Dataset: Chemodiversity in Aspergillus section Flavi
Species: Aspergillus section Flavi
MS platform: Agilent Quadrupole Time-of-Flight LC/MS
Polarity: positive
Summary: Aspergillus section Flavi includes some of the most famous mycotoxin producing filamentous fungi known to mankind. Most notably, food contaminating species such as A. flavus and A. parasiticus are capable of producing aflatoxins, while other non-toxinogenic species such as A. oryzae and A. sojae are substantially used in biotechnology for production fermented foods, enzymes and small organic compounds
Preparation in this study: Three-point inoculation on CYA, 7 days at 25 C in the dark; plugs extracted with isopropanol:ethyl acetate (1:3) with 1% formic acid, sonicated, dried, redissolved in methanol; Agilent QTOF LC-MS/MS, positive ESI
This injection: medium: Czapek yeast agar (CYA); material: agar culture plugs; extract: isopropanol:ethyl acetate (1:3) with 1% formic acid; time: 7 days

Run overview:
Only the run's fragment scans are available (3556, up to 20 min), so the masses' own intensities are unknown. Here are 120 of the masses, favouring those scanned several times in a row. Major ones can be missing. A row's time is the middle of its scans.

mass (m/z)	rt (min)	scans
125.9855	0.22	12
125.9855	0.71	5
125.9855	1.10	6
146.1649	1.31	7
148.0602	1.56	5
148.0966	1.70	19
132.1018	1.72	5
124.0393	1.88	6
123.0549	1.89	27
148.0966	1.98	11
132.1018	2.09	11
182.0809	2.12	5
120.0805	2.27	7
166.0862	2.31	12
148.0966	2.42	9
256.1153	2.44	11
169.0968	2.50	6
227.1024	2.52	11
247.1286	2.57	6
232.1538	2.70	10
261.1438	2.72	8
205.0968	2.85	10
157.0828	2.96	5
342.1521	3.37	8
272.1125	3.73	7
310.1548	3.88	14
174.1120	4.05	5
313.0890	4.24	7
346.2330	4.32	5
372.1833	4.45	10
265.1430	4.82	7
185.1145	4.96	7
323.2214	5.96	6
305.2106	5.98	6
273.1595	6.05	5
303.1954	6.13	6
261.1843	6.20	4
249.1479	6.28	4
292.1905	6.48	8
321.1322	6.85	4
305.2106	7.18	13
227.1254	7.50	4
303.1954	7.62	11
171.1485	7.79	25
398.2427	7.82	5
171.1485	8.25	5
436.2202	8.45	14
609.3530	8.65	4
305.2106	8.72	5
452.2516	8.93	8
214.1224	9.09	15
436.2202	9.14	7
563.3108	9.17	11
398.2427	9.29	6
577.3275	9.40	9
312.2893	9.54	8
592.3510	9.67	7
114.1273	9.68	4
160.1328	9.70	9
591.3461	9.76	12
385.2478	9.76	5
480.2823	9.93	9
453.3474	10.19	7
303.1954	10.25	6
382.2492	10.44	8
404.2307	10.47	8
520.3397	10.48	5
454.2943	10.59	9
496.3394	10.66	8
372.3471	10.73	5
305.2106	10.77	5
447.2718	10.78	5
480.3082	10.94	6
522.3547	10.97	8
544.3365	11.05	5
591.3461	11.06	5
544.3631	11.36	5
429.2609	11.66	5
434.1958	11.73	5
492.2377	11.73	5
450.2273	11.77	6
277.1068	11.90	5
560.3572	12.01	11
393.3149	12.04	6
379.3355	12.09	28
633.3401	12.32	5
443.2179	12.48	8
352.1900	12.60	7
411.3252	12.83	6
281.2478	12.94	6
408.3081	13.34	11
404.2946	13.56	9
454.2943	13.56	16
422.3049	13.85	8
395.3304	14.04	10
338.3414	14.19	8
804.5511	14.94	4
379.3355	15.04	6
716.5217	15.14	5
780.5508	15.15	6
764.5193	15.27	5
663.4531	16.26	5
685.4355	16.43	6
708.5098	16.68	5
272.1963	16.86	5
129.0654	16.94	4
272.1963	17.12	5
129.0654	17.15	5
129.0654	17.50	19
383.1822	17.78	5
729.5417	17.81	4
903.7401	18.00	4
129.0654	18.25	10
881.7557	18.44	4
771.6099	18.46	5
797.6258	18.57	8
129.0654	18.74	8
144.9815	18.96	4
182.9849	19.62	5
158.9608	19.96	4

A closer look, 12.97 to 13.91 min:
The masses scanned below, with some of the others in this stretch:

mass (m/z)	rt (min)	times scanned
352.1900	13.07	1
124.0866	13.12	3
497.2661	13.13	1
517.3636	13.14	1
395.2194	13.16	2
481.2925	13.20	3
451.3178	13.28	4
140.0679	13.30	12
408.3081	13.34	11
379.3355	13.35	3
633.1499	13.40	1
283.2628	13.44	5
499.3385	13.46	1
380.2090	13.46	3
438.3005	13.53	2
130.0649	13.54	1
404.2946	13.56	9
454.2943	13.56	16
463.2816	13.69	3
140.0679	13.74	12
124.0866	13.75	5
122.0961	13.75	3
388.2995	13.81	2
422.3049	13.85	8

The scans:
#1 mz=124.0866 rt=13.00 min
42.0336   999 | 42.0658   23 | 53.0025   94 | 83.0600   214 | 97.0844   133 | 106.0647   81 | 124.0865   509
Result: C6H10N3+; most likely C6H9N3 as [M+H]+. No structure assigned.
Candidates for C6H9N3 [M+H]+, with the chance of each: 0.15 2,4,6-trimethyl-1,3,5-triazine, Cc1nc(C)nc(C)n1; 0.09 Cyanomethine, Cc1cc(N)nc(C)n1; 0.03 2,5-dimethylpyrimidin-4-amine, Cc1ncc(C)c(N)n1; 0.73 other
Peaks: 42.0336 = C2H4N+ loss of C4H6N2; 83.0600 = C4H7N2+ loss of C2H3N; 124.0865 = C6H10N3+ precursor

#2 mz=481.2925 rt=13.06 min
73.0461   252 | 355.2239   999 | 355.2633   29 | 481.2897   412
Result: Tentative composition C28H42NaO5+. Another ion of the same compound would help confirm this.
Peaks: 355.2239 = C21H32NaO3+; 481.2897 = C28H42NaO5+ precursor

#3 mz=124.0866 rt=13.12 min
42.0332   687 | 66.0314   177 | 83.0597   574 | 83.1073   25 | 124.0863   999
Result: The ion is C6H10N3+.
Peaks: 42.0332 = C2H4N+ loss of C4H6N2; 83.0597 = C4H7N2+ loss of C2H3N; 124.0863 = C6H10N3+ precursor

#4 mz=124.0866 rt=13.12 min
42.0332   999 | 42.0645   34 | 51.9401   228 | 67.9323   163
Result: C6H10N3+; most likely C6H9N3 as [M+H]+. No structure assigned.
Candidates for C6H9N3 [M+H]+, with the chance of each: 0.18 2,4,6-trimethyl-1,3,5-triazine, Cc1nc(C)nc(C)n1; 0.05 2-amino-4,6-dimethylpyrimidine, Cc1cc(C)nc(N)n1; 0.04 Cyanomethine, Cc1cc(N)nc(C)n1; 0.73 other
Peaks: 42.0332 = C2H4N+ loss of C4H6N2

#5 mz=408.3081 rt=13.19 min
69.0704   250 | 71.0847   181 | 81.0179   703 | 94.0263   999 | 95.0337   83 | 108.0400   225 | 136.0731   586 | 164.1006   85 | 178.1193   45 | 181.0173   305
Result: Fragments with one fitting formula: 71.0847 C5H11+. Tentative formulas, best first: C22H43NNaO4+ 0.09. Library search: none.

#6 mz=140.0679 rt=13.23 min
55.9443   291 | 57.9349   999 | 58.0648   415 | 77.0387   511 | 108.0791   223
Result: Tentative composition C5H11NNaO2+. A better scan would help confirm this. Much of the strong signal is not assigned to this ion.

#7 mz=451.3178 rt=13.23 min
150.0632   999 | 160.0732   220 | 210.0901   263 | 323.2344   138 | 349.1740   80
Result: The ion is C28H44NaO3+. Another ion of the same compound would help confirm this. Much of the strong signal is not assigned to this ion.

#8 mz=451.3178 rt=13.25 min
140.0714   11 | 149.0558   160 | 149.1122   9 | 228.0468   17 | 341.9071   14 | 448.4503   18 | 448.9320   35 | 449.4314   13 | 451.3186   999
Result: The ion is C28H44NaO3+. Another ion of the same compound would help confirm this.

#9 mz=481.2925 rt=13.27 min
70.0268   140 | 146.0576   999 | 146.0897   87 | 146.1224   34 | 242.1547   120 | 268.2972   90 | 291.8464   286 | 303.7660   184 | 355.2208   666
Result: Tentative composition C28H42NaO5+. A better scan would help confirm this. Much of the strong signal is not assigned to this ion.

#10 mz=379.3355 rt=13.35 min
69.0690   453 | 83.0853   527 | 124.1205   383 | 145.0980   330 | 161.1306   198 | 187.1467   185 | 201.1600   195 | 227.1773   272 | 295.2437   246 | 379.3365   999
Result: Tentative composition C28H43+.

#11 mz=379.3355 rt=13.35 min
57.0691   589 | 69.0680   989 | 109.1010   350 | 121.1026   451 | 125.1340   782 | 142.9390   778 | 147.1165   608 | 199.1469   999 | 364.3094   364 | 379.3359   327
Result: Tentative composition C28H43+.

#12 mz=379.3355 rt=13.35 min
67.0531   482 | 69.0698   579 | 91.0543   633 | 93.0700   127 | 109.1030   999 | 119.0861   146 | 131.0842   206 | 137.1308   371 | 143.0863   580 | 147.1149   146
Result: Tentative composition C28H43+. A better scan would help confirm this.

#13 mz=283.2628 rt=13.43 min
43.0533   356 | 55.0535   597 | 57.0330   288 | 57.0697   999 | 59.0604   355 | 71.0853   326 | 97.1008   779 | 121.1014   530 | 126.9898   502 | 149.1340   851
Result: The ion is C18H35O2+.
Peaks: 43.0533 = C3H7+; 55.0535 = C4H7+; 57.0330 = C3H5O+; 57.0697 = C4H9+; 71.0853 = C5H11+; 97.1008 = C7H13+; 121.1014 = C9H13+

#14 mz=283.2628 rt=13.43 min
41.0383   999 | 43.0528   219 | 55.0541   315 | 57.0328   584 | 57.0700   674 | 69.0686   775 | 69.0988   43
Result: C18H35O2+; most likely C18H34O2 as [M+H]+. No structure assigned.
Peaks: 41.0383 = C3H5+; 55.0541 = C4H7+; 57.0328 = C3H5O+; 57.0700 = C4H9+

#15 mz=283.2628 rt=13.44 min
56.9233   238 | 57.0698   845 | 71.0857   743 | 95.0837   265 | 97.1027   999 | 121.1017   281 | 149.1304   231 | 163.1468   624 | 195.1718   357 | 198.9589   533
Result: C18H35O2+; most likely C18H34O2 as [M+H]+. No structure assigned. Much of the strong signal is not assigned to this ion.

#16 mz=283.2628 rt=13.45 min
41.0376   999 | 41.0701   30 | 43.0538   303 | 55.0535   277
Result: Tentative composition C18H35O2+.
Peaks: 41.0376 = C3H5+; 43.0538 = C3H7+; 55.0535 = C4H7+

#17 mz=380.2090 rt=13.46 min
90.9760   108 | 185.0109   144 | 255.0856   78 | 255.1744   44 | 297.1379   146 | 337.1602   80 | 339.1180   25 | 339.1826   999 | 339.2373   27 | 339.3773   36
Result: Reads as iron adduct ion (FeC16H38NO5+). A better scan would help confirm this.

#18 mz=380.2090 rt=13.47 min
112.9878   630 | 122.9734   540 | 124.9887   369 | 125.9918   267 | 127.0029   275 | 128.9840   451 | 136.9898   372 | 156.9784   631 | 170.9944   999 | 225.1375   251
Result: Reads as iron adduct ion (FeC16H38NO5+). A better scan would help confirm this.

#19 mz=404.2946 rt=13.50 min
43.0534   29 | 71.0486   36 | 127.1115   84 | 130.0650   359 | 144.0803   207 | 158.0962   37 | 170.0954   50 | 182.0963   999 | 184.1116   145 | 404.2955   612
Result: C28H38NO+; most likely C28H37NO as [M+H]+. No structure assigned.
Candidates for C28H37NO [M+H]+, with the chance of each: 0.07 CC(C)(O)C1CC=C2C(CCC3(C)C2CCC2Cc4c([nH]c5ccccc45)C23C)C1; 0.04 CC(C)=CC1CC2(C)C(CCC3(C)C2CCC2Cc4c([nH]c5ccccc45)C23C)O1; 0.89 other
Peaks: 127.1115 = C8H15O+; 130.0650 = C9H8N+; 144.0803 = C10H10N+; 170.0954 = C12H12N+; 182.0963 = C13H12N+; 184.1116 = C13H14N+; 404.2955 = C28H38NO+ precursor

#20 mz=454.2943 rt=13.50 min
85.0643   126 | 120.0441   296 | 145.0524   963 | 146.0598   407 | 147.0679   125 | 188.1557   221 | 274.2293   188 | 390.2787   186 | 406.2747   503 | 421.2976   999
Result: The ion is C28H40NO4+.
Peaks: 85.0643 = C5H9O+; 120.0441 = C7H6NO+; 145.0524 = C9H7NO+•; 146.0598 = C9H8NO+; 147.0679 = C9H9NO+•; 188.1557 = C14H20+•; 274.2293 = C19H30O+•; 390.2787 = C27H36NO+ loss of CH2O2 + H2O

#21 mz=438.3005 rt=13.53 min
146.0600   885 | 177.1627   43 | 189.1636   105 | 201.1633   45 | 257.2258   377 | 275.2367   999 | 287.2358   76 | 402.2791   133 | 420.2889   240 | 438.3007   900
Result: C28H40NO3+; most likely C28H39NO3 as [M+H]+. No structure assigned.
Peaks: 146.0600 = C9H8NO+; 177.1627 = C13H21+; 189.1636 = C14H21+; 201.1633 = C15H21+; 257.2258 = C19H29+; 275.2367 = C19H31O+; 287.2358 = C20H31O+; 402.2791 = C28H36NO+ loss of 2 H2O; 420.2889 = C28H38NO2+ loss of H2O; 438.3007 = C28H40NO3+ precursor

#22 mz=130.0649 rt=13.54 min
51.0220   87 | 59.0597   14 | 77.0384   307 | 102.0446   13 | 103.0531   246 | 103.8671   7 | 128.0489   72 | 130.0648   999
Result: The ion is C9H8N+.
Peaks: 51.0220 = C4H3+ loss of C5H5N; 77.0384 = C6H5+ loss of C3H3N; 103.0531 = C8H7+ loss of HCN; 130.0648 = C9H8N+ precursor

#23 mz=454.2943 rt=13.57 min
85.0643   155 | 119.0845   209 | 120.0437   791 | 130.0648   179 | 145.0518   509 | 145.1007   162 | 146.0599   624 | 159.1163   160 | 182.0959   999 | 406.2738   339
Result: The ion is C28H40NO4+.
Candidates for C28H39NO4 [M+H]+, with the chance of each: 0.11 CC(C)(O)C1CC(O)C2(CO)C(CCC3(C)C2CCC2Cc4c([nH]c5ccccc45)C23C)O1; 0.89 other
Peaks: 85.0643 = C5H9O+; 119.0845 = C9H11+; 120.0437 = C7H6NO+; 130.0648 = C9H8N+; 145.0518 = C9H7NO+•; 145.1007 = C11H13+; 146.0599 = C9H8NO+; 159.1163 = C12H15+; 182.0959 = C13H12N+; 406.2738 = C27H36NO2+ loss of CH4O2

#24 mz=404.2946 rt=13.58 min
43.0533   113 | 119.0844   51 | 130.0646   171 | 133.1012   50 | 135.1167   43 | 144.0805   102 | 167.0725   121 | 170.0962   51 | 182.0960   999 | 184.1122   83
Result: C28H38NO+; most likely C28H37NO as [M+H]+. No structure assigned.
Candidates for C28H37NO [M+H]+, with the chance of each: 0.09 CC(C)(O)C1CC=C2C(CCC3(C)C2CCC2Cc4c([nH]c5ccccc45)C23C)C1; 0.04 CC(C)=CC1CC2(C)C(CCC3(C)C2CCC2Cc4c([nH]c5ccccc45)C23C)O1; 0.87 other
Peaks: 43.0533 = C3H7+; 119.0844 = C9H11+; 130.0646 = C9H8N+; 133.1012 = C10H13+; 135.1167 = C10H15+; 144.0805 = C10H10N+; 167.0725 = C12H9N+•; 170.0962 = C12H12N+; 182.0960 = C13H12N+; 184.1122 = C13H14N+

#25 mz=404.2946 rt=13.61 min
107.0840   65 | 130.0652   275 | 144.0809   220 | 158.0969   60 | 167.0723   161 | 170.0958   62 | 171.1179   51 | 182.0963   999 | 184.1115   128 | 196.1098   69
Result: C28H38NO+; most likely C28H37NO as [M+H]+. No structure assigned.
Candidates for C28H37NO [M+H]+, with the chance of each: 0.09 CC(C)(O)C1CC=C2C(CCC3(C)C2CCC2Cc4c([nH]c5ccccc45)C23C)C1; 0.04 CC(C)=CC1CC2(C)C(CCC3(C)C2CCC2Cc4c([nH]c5ccccc45)C23C)O1; 0.87 other
Peaks: 130.0652 = C9H8N+; 144.0809 = C10H10N+; 158.0969 = C11H12N+; 167.0723 = C12H9N+•; 170.0958 = C12H12N+; 182.0963 = C13H12N+; 184.1115 = C13H14N+

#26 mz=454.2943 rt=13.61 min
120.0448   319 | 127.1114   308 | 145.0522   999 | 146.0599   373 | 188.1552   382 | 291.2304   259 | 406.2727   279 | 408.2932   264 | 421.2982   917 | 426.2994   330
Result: The ion is C28H40NO4+.
Peaks: 120.0448 = C7H6NO+; 127.1114 = C8H15O+; 145.0522 = C9H7NO+•; 146.0599 = C9H8NO+; 188.1552 = C14H20+•; 291.2304 = C19H31O2+; 406.2727 = C27H36NO2+ loss of CH4O2; 426.2994 = C27H40NO3+ loss of CO

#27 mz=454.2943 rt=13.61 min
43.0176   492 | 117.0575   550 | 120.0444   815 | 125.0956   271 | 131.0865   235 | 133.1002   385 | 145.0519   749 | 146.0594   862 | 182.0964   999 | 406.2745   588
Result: The ion is C28H40NO4+.
Candidates for C28H39NO4 [M+H]+, with the chance of each: 0.11 CC(C)(O)C1CC(O)C2(CO)C(CCC3(C)C2CCC2Cc4c([nH]c5ccccc45)C23C)O1; 0.89 other
Peaks: 43.0176 = C2H3O+; 117.0575 = C8H7N+•; 120.0444 = C7H6NO+; 125.0956 = C8H13O+; 133.1002 = C10H13+; 145.0519 = C9H7NO+•; 146.0594 = C9H8NO+; 182.0964 = C13H12N+; 406.2745 = C27H36NO2+ loss of CH4O2

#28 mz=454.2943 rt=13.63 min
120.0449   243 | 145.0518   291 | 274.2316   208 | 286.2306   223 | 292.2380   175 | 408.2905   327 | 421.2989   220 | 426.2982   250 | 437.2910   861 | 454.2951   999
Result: The ion is C28H40NO4+.
Candidates for C28H39NO4 [M+H]+, with the chance of each: 0.15 CC(C)(C)C(C)(O)C1CC23CCC1(O)C1Oc4c(O)ccc5c4C12CCN(CC1CC1)C3C5; 0.85 other
Peaks: 120.0449 = C7H6NO+; 145.0518 = C9H7NO+•; 292.2380 = C19H32O2+•; 426.2982 = C27H40NO3+ loss of CO; 437.2910 = C28H39NO3+•; 454.2951 = C28H40NO4+ precursor

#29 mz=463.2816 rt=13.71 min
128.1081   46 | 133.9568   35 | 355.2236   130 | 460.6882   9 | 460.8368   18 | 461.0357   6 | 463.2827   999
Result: Tentative composition C28H40NaO4+.
Candidates for C28H40O4 [M+Na]+, with the chance of each: 0.11 Jiangxienone, CC(C)C(C)C=CC(C)C1CCC2C(=CC(=O)OC3(C)CCC=CC3=O)C(=O)CCC21C; 0.89 other
Peaks: 355.2236 = C21H32NaO3+; 463.2827 = C28H40NaO4+ precursor

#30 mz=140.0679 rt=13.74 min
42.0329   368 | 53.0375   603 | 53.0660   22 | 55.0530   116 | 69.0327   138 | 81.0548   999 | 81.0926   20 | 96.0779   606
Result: C5H11NNaO2+; most likely C5H11NO2 as [M+Na]+. No structure assigned. A better scan would help confirm this.
Candidates for C5H11NO2 [M+Na]+, with the chance of each: 0.30 Isovaline, CCC(C)(N)C(=O)O; 0.70 other
Peaks: 42.0329 = C2H4N+ loss of C3H7NaO2; 53.0375 = C4H5+; 69.0327 = C4H5O+; 96.0779 = C4H11NNa+ loss of CO2

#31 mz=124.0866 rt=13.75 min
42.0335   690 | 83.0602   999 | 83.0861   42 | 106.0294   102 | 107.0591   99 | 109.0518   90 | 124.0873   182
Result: The ion is C6H10N3+.
Peaks: 42.0335 = C2H4N+ loss of C4H6N2; 83.0602 = C4H7N2+ loss of C2H3N; 124.0873 = C6H10N3+ precursor

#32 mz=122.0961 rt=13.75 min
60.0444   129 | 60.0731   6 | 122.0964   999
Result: The ion is C8H12N+. A better scan would help confirm this.

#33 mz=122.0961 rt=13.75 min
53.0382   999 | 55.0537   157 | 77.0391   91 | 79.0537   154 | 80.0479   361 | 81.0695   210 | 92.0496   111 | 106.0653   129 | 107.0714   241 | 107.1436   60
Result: The ion is C8H12N+.
Peaks: 53.0382 = C4H5+ loss of C4H7N; 55.0537 = C4H7+ loss of C4H5N; 77.0391 = C6H5+ loss of C2H7N; 79.0537 = C6H7+ loss of C2H5N; 81.0695 = C6H9+ loss of C2H3N; 92.0496 = C6H6N+ loss of C2H6; 106.0653 = C7H8N+ loss of CH4

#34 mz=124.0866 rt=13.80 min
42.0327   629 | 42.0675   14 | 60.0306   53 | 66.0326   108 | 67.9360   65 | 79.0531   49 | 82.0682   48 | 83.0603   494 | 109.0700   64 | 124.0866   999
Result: The ion is C6H10N3+. A better scan would help confirm this.

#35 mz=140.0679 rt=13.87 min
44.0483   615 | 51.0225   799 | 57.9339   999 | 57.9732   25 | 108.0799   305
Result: Tentative composition C5H11NNaO2+. A better scan would help confirm this.

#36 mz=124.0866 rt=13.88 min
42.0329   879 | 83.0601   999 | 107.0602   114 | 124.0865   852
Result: The ion is C6H10N3+.
Peaks: 42.0329 = C2H4N+ loss of C4H6N2; 83.0601 = C4H7N2+ loss of C2H3N; 107.0602 = C6H7N2+ loss of NH3; 124.0865 = C6H10N3+ precursor

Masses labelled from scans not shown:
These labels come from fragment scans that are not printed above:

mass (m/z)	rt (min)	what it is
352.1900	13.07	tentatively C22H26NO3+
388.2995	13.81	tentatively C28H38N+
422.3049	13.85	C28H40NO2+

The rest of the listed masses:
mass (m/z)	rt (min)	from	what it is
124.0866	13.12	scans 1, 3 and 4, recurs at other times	probably C6H9N3 [M+H]+ (perhaps background, or a peak's tail)
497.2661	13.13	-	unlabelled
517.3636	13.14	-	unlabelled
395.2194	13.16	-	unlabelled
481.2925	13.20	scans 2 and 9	tentatively C28H42NaO5+
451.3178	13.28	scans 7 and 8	probably C28H44NaO3+ (the spectrum may be mixed)
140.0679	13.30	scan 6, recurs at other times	tentatively C5H11NNaO2+ (the spectrum may be mixed) (perhaps background, or a peak's tail)
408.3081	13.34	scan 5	unlabelled
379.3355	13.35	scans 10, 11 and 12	tentatively C28H43+
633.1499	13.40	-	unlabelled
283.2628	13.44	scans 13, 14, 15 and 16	probably C18H34O2 [M+H]+
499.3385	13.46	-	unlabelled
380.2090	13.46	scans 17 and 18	probably an iron adduct ion
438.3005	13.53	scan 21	probably C28H39NO3 [M+H]+
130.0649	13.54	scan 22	C9H8N+
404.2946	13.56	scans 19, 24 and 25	probably C28H37NO [M+H]+
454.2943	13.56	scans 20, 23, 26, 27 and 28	C28H40NO4+
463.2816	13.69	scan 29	tentatively C28H40NaO4+
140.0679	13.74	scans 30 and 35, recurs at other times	probably C5H11NO2 [M+Na]+ (perhaps background, or a peak's tail)
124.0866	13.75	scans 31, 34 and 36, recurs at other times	C6H10N3+ (perhaps background, or a peak's tail)
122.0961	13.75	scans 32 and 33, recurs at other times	probably C8H12N+ (perhaps background, or a peak's tail)